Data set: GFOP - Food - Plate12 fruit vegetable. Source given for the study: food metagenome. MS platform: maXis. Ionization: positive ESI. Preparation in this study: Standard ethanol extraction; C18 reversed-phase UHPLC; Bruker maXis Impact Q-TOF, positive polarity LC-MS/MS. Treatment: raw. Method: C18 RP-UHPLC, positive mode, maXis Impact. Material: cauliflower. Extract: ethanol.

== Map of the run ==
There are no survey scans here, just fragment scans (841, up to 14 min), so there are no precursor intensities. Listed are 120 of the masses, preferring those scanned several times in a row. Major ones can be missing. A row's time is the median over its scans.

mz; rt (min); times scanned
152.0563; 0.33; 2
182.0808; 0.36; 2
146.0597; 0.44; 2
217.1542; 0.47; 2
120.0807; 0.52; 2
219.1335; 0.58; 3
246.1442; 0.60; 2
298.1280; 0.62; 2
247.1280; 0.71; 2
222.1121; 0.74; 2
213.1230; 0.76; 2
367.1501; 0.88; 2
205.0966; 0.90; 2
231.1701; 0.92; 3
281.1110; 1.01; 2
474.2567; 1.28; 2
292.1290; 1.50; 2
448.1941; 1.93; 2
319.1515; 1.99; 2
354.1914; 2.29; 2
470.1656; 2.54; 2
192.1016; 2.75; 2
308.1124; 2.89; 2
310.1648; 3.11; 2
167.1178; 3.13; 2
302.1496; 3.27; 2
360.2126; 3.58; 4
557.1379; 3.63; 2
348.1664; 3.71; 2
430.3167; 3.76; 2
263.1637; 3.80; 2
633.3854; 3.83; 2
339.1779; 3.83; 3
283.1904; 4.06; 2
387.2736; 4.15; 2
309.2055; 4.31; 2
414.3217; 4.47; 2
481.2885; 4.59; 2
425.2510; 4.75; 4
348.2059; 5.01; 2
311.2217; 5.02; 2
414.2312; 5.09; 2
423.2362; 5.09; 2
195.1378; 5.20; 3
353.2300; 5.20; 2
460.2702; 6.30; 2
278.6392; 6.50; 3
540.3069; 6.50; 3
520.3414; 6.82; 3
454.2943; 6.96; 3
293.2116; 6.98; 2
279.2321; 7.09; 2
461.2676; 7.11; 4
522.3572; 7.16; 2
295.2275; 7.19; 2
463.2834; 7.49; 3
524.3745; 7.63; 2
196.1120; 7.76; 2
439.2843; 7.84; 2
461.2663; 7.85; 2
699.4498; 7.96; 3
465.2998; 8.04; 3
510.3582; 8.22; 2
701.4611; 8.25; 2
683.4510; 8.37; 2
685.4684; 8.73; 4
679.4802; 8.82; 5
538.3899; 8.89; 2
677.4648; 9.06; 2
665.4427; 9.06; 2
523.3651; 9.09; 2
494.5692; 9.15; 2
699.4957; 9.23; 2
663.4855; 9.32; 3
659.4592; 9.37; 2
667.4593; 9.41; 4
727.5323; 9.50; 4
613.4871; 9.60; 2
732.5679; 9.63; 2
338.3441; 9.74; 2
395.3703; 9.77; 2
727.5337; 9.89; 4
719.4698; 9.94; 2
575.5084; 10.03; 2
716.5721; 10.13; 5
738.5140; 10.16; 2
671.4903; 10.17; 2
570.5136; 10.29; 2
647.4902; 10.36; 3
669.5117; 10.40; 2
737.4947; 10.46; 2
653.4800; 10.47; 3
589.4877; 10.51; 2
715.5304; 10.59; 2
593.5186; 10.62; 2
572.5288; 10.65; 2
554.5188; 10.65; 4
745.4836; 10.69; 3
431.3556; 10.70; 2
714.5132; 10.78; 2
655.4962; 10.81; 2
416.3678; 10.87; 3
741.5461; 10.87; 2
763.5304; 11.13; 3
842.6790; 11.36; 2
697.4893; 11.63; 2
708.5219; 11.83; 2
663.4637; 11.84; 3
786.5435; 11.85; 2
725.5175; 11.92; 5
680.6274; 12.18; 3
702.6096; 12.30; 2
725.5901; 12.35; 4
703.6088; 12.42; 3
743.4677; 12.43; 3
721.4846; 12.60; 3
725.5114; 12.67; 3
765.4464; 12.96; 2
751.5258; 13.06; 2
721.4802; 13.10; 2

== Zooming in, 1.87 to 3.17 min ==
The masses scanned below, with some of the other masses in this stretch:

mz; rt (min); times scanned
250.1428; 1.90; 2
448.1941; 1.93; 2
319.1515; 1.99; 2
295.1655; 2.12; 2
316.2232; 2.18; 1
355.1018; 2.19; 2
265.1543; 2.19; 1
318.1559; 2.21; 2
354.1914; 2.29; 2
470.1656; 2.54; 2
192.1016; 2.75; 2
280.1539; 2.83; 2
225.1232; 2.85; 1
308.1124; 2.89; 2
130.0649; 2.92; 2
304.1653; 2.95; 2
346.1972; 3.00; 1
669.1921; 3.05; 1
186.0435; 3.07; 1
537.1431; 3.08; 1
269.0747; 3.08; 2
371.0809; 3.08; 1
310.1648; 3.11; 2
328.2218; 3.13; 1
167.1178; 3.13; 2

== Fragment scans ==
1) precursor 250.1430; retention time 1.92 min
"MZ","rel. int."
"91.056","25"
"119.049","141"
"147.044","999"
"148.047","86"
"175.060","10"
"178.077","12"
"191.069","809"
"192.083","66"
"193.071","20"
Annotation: Tentatively 4-Coumaroylcholine, C[N+](C)(C)CCOC(=O)C=Cc1ccc(O)cc1 (C14H20NO3, [M]+). Confidence 0.61. Likely class: Cinnamic acids and derivatives.
Annotated peaks:
191.069: C11H11O3+ (C3H9N lost)
147.044: C9H7O2+
119.049: C8H7O+
Structure candidates for C14H20NO3 [M]+, most likely first:
4-Coumaroylcholine, C[N+](C)(C)CCOC(=O)C=Cc1ccc(O)cc1, p=0.61
not listed, p=0.39

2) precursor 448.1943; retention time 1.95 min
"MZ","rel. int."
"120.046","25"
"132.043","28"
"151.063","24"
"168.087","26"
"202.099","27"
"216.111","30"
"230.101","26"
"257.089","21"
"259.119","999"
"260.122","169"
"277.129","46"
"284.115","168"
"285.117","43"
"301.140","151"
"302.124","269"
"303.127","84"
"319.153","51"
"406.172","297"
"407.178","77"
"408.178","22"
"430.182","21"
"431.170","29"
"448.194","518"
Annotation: Tentatively NC1=NC2NCC(CNc3ccc(C(=O)NC(CCC(=O)O)C(=O)O)cc3)NC2C(=O)N1 (C19H25N7O6, [M+H]+). Confidence 0.58. Likely class: Carboxylic acids and derivatives.
Annotated peaks:
448.194: C19H26N7O6+ precursor
406.172: C18H24N5O6+ (CH2N2 lost)
319.153: C14H19N6O3+
302.124: C14H16N5O3+
277.129: C13H17N4O3+
Structure candidates for C19H25N7O6 [M+H]+, most likely first:
NC1=NC2NCC(CNc3ccc(C(=O)NC(CCC(=O)O)C(=O)O)cc3)NC2C(=O)N1, p=0.58
not listed, p=0.42

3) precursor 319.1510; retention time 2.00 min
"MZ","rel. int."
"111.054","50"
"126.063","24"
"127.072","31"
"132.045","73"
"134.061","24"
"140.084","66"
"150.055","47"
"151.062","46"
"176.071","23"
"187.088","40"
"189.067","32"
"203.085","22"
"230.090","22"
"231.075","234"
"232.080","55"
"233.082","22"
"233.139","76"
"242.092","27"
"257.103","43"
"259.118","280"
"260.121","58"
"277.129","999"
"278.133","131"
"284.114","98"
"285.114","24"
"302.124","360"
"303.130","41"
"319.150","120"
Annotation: Best ion formula, uncertain: C14H19N6O3+. Confidence 0.77.
Annotated peaks:
319.150: C14H19N6O3+ precursor
302.124: C14H16N5O3+ (NH3 lost)
284.114: C14H14N5O2+ (H2O + NH3 lost)
277.129: C13H17N4O3+ (CH2N2 lost)
259.118: C13H15N4O2+ (CH4N2O lost)
257.103: C13H13N4O2+ (CH6N2O lost)
233.139: C12H17N4O+ (C2H2N2O2 lost)
151.062: C6H7N4O+
150.055: C8H8NO2+
132.045: C8H6NO+

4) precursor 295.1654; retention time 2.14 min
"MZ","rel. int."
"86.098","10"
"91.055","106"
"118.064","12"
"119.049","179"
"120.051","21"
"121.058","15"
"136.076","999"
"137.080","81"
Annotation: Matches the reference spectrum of H-Tyr-Leu-OH. Formula C15H22N2O4, ion [M+H]+, structure CC(C)CC(NC(=O)C(N)Cc1ccc(O)cc1)C(=O)O. Alternative with the same formula: H-Tyr-Ile-OH (CCC(C)C(NC(=O)C(N)Cc1ccc(O)cc1)C(=O)O). (Carboxylic acids and derivatives).
Annotated peaks:
136.076: C8H10NO+
119.049: C8H7O+
91.055: C7H7+
86.098: C5H12N+

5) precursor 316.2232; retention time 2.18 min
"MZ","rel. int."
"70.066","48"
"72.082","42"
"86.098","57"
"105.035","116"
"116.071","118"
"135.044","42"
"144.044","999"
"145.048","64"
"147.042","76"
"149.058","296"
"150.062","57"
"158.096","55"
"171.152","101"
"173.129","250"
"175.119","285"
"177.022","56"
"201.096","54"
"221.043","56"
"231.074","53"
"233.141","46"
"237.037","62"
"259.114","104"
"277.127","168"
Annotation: Low-mass fragments fit 116.071 C5H10NO2+, 86.098 C5H12N+.

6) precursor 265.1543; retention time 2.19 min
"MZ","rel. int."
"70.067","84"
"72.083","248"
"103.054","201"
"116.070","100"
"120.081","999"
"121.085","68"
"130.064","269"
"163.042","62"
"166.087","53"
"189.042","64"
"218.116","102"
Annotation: [M+H]+ of C14H20N2O3; probably Phenylalanylvaline, CC(C)C(NC(=O)C(N)Cc1ccccc1)C(=O)O or a near isomer. Confidence 0.75. Likely class: Carboxylic acids and derivatives.
Annotated peaks:
218.116: C13H16NO2+ (CH5NO lost)
166.087: C9H12NO2+ (C5H9NO lost)
130.064: C9H8N+
120.081: C8H10N+
116.070: C5H10NO2+
103.054: C8H7+

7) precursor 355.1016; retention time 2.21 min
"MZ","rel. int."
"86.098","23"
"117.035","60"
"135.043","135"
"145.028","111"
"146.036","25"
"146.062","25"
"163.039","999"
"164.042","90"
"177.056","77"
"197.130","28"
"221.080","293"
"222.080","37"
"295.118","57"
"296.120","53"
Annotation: Level 3: C16H18O9 | [M+H]+ | Chlorogenic Acid or isomer | O=C(C=Cc1ccc(O)c(O)c1)OC1CC(O)(C(=O)O)CC(O)C1O The spectrum does not separate it from Cryptochlorogenic acid (O=C(C=Cc1ccc(O)c(O)c1)OC1C(O)CC(O)(C(=O)O)CC1O). (Organic oxygen compounds > Organooxygen compounds).
Annotated peaks:
163.039: C9H7O3+
145.028: C9H5O2+
135.043: C8H7O2+

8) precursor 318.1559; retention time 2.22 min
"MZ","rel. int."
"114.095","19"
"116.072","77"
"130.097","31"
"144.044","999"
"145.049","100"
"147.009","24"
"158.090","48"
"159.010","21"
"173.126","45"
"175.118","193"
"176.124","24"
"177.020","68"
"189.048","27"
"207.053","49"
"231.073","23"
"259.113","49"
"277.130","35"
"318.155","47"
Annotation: Tentatively N-(1H-indolyl-3-carbonyl)-arginine (2), N=C(N)NCCCC(NC(=O)c1c[nH]c2ccccc12)C(=O)O (C15H19N5O3, [M+H]+). Confidence 0.54.
Annotated peaks:
318.155: C15H20N5O3+ precursor
207.053: C8H7N4O3+
175.118: C6H15N4O2+
144.044: C9H6NO+
116.072: C5H10NO2+
Structure candidates for C15H19N5O3 [M+H]+, most likely first:
N-(1H-indolyl-3-carbonyl)-arginine (2), N=C(N)NCCCC(NC(=O)c1c[nH]c2ccccc12)C(=O)O, p=0.54
not listed, p=0.46

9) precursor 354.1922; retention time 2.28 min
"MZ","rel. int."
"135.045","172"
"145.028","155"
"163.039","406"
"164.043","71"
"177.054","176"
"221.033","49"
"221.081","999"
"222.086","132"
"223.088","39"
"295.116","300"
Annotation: Best ion formula, uncertain: C18H28NO6+. Confidence 0.70.
Annotated peaks:
295.116: C15H19O6+ (C3H9N lost)
221.081: C12H13O4+
177.054: C10H9O3+
163.039: C9H7O3+
145.028: C9H5O2+
135.045: C8H7O2+

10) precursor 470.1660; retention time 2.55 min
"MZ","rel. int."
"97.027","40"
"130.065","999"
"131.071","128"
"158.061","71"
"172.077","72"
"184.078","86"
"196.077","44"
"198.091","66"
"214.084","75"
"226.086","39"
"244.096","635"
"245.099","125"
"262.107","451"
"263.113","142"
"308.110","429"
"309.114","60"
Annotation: The ion is C21H28NO11+. Confidence 0.99.
Annotated peaks:
263.113: C11H19O7+
262.107: C14H16NO4+
244.096: C14H14NO3+
198.091: C13H12NO+
196.077: C13H10NO+
172.077: C11H10NO+
158.061: C10H8NO+
130.065: C9H8N+
97.027: C5H5O2+

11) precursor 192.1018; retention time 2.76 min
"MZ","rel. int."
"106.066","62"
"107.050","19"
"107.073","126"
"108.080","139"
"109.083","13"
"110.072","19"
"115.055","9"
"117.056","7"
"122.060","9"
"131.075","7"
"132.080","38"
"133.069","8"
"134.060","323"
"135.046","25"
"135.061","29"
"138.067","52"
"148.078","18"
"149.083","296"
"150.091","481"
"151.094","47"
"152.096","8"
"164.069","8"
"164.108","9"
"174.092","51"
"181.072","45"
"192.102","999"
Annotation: The ion is C11H14NO2+. Confidence 1.00. Likely class: Pyridines and derivatives.
Annotated peaks:
192.102: C11H14NO2+ precursor
174.092: C11H12NO+ (H2O lost)
150.091: C9H12NO+ (C2H2O lost)
134.060: C8H8NO+ (C3H6O lost)
132.080: C9H10N+ (C2H4O2 lost)
108.080: C7H10N+ (C4H4O2 lost)
107.050: C7H7O+ (C4H7NO lost)
106.066: C7H8N+ (C4H6O2 lost)

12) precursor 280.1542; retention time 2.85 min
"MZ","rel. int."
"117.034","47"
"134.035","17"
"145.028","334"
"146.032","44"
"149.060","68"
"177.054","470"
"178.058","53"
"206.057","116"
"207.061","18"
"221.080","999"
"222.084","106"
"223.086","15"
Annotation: [M]+ of C15H22NO4, probably Feruloylcholine, COc1cc(C=CC(=O)OCC[N+](C)(C)C)ccc1O. Confidence 0.77. Likely class: Cinnamic acids and derivatives.
Annotated peaks:
221.080: C12H13O4+ (*CCOC(=O)C=Cc1ccc(O)c(OC)c1)
177.054: C10H9O3+ feruloyl acylium
149.060: C9H9O2+ (*C=Cc1ccc(O)c(OC)c1)
145.028: C9H5O2+
117.034: C8H5O+
Structure candidates for C15H22NO4 [M]+, most likely first:
Feruloylcholine, COc1cc(C=CC(=O)OCC[N+](C)(C)C)ccc1O, p=0.77
COc1ccc(C=CC(=O)OCC[N+](C)(C)C)cc1O, p=0.05
not listed, p=0.18

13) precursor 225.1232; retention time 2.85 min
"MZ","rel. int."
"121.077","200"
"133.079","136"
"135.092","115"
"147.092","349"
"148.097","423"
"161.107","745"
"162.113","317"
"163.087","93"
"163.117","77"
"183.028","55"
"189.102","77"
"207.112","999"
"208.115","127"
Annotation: Ion C11H17N2O3+, likely [M+H]+ of C11H16N2O3; structure open. Confidence 0.93.
Annotated peaks:
207.112: C11H15N2O2+ (H2O lost)
189.102: C11H13N2O+ (2 H2O lost)
163.087: C9H11N2O+ (C2H6O2 lost)
161.107: C10H13N2+ (CH2O2 + H2O lost)
148.097: C6H14NO3+ (C5H3N lost)
147.092: C9H11N2+ (C2H6O3 lost)
135.092: C8H11N2+ (C3H6O3 lost)
121.077: C7H9N2+

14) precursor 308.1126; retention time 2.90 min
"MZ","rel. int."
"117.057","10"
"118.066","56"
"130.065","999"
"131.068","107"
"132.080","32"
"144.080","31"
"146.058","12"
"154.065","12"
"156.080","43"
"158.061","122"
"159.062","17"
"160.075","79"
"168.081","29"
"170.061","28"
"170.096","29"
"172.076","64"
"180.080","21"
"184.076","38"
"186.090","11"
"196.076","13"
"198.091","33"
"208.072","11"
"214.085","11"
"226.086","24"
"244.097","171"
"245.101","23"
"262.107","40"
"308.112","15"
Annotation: Ion C15H18NO6+, likely [M+H]+ of C15H17NO6; structure open. Confidence 0.98.
Annotated peaks:
308.112: C15H18NO6+ precursor
262.107: C14H16NO4+ (CH2O2 lost)
244.097: C14H14NO3+ (CH2O2 + H2O lost)
172.076: C11H10NO+
160.075: C10H10NO+
158.061: C10H8NO+
156.080: C11H10N+
130.065: C9H8N+
118.066: C8H8N+

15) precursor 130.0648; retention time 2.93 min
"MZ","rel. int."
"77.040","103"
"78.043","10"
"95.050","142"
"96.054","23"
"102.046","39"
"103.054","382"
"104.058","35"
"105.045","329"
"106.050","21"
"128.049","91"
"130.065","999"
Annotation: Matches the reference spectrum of Quinoline. Formula C9H7N, ion [M+H]+, structure c1ccc2ncccc2c1. The spectrum does not separate it from Isoquinoline (c1ccc2cnccc2c1). Class: Organoheterocyclic compounds > Quinolines and derivatives.
Annotated peaks:
130.065: C9H8N+ precursor
103.054: C8H7+ (HCN lost)
77.040: C6H5+ (C3H3N lost)

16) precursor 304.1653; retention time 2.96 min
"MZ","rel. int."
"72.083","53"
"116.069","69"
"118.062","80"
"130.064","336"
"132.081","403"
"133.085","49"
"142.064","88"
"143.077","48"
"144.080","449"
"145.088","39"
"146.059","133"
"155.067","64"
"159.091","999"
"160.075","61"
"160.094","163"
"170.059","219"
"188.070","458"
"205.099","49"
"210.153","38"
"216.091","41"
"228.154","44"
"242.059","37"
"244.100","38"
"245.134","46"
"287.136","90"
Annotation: [M+H]+ of C16H21N3O3; probably tryptophylvaline, CC(C)C(NC(=O)C(N)Cc1c[nH]c2ccccc12)C(=O)O or a near isomer. Confidence 0.71. Likely class: Carboxylic acids and derivatives.
Annotated peaks:
188.070: C11H10NO2+
170.059: C11H8NO+
160.075: C10H10NO+
159.091: C10H11N2+
146.059: C9H8NO+
144.080: C10H10N+
132.081: C9H10N+
130.064: C9H8N+
118.062: C3H8N3O2+

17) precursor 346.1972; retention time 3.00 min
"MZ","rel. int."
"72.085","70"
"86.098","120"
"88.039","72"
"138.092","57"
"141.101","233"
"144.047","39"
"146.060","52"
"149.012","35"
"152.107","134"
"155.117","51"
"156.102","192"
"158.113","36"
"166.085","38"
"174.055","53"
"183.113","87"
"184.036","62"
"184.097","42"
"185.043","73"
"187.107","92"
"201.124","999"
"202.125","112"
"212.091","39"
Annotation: Ion C15H28N3O6+, likely [M+H]+ of C15H27N3O6; structure open. Confidence 0.77.
Annotated peaks:
201.124: C9H17N2O3+
187.107: C8H15N2O3+
184.097: C9H14NO3+
184.036: C6H6N3O4+
183.113: C9H15N2O2+
174.055: C10H8NO2+
156.102: C8H14NO2+
155.117: C8H15N2O+
152.107: C9H14NO+
146.060: C9H8NO+
138.092: C8H12NO+
88.039: C3H6NO2+
Structure candidates for C15H27N3O6 [M+H]+, most likely first:
Leu-Asp-Val, CC(C)CC(N)C(=O)NC(CC(=O)O)C(=O)NC(C(=O)O)C(C)C, p=0.25
Asp-Ile-Val, CCC(C)C(NC(=O)C(N)CC(=O)O)C(=O)NC(C(=O)O)C(C)C, p=0.12
Ile-Asp-Val, CCC(C)C(N)C(=O)NC(CC(=O)O)C(=O)NC(C(=O)O)C(C)C, p=0.11
Asp-Leu-Val, CC(C)CC(NC(=O)C(N)CC(=O)O)C(=O)NC(C(=O)O)C(C)C, p=0.10
not listed, p=0.42

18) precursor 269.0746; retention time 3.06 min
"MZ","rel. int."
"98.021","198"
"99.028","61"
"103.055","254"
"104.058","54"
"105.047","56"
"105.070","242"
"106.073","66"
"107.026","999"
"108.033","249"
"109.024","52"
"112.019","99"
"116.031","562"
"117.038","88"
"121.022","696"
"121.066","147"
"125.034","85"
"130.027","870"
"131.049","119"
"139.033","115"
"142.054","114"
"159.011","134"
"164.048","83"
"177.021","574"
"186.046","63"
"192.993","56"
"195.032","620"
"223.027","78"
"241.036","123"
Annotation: Low-mass fragments fit 105.070 C8H9+, 103.055 C8H7+.

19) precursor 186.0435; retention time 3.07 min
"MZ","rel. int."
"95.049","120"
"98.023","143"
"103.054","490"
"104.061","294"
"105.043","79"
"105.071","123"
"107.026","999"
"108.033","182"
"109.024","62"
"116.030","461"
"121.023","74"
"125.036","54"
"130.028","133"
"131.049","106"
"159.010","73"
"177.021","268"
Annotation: Unassigned.

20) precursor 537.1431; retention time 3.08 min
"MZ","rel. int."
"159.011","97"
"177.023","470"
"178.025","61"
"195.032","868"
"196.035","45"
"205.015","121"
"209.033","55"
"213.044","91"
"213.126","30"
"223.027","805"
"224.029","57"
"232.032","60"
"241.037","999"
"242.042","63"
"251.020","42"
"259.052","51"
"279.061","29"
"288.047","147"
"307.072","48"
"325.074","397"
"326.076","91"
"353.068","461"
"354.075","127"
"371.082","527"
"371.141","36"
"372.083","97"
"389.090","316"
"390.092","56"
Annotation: Ranked ion formulas (unconfirmed): C25H29O11S+, score 0.18.

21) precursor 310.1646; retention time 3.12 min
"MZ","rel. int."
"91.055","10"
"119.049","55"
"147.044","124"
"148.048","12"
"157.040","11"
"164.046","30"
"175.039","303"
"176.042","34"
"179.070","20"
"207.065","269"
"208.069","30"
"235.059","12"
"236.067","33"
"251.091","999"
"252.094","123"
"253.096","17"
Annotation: [M]+, C16H24NO5, COc1cc(C=CC(=O)OCC[N+](C)(C)C)cc(OC)c1O, Sinapine [level 2]. Compound class: Phenylpropanoids and polyketides / Cinnamic acids and derivatives.
Annotated peaks:
251.091: C13H15O5+ (*CCOC(=O)C=Cc1cc(OC)c(O)c(OC)c1)
207.065: C11H11O4+ (*C(=O)C=Cc1cc(OC)c(O)c(OC)c1)
179.070: C10H11O3+ (*C=Cc1cc(OC)c(O)c(OC)c1)
147.044: C9H7O2+ coumaroyl acylium
119.049: C8H7O+

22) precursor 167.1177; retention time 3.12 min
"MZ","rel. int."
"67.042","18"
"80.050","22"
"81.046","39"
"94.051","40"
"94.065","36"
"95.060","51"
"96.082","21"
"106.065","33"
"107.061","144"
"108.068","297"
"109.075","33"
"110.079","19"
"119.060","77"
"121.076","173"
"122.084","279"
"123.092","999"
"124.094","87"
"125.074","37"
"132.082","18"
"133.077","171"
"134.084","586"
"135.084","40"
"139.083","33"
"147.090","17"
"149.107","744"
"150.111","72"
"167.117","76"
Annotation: Ion C9H15N2O+, likely [M+H]+ of C9H14N2O; structure open. Confidence 0.95.
Annotated peaks:
167.117: C9H15N2O+ precursor
149.107: C9H13N2+ (H2O lost)
133.077: C8H9N2+
123.092: C7H11N2+ (C2H4O lost)
121.076: C7H9N2+ (C2H6O lost)
119.060: C7H7N2+
107.061: C6H7N2+ (C3H8O lost)
95.060: C5H7N2+ (C4H8O lost)

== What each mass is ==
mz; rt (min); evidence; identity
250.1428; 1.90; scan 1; tentatively 4-Coumaroylcholine, C14H20NO3 [M]+
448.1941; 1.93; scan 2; tentatively NC1=NC2NCC(CNc3ccc(C(=O)NC(CCC(=O)O)C(=O)O)cc3)NC2C(=O)N1, C19H25N7O6 [M+H]+
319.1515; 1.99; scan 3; tentatively C14H19N6O3+
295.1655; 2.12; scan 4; putatively H-Tyr-Leu-OH or an isomer, C15H22N2O4 [M+H]+
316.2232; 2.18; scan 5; unlabelled
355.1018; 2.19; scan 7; tentatively Chlorogenic Acid or an isomer, C16H18O9 [M+H]+
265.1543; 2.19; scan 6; likely Phenylalanylvaline or an isomer, C14H20N2O3 [M+H]+
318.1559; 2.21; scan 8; tentatively N-(1H-indolyl-3-carbonyl)-arginine (2), C15H19N5O3 [M+H]+
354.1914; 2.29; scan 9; tentatively C18H28NO6+
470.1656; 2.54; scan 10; C21H28NO11+
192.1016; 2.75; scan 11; C11H14NO2+
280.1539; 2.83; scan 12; likely Feruloylcholine, C15H22NO4 [M]+
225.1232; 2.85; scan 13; probably C11H16N2O3 [M+H]+
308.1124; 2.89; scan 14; probably C15H17NO6 [M+H]+
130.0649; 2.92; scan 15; putatively Quinoline or an isomer, C9H7N [M+H]+
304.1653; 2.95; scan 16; likely tryptophylvaline or an isomer, C16H21N3O3 [M+H]+
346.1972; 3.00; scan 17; probably C15H27N3O6 [M+H]+
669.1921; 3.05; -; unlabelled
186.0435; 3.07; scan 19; unlabelled
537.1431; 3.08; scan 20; unlabelled
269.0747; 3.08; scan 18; unlabelled
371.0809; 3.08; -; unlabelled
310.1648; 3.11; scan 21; putatively Sinapine, C16H24NO5 [M]+
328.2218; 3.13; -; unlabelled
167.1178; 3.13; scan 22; probably C9H14N2O [M+H]+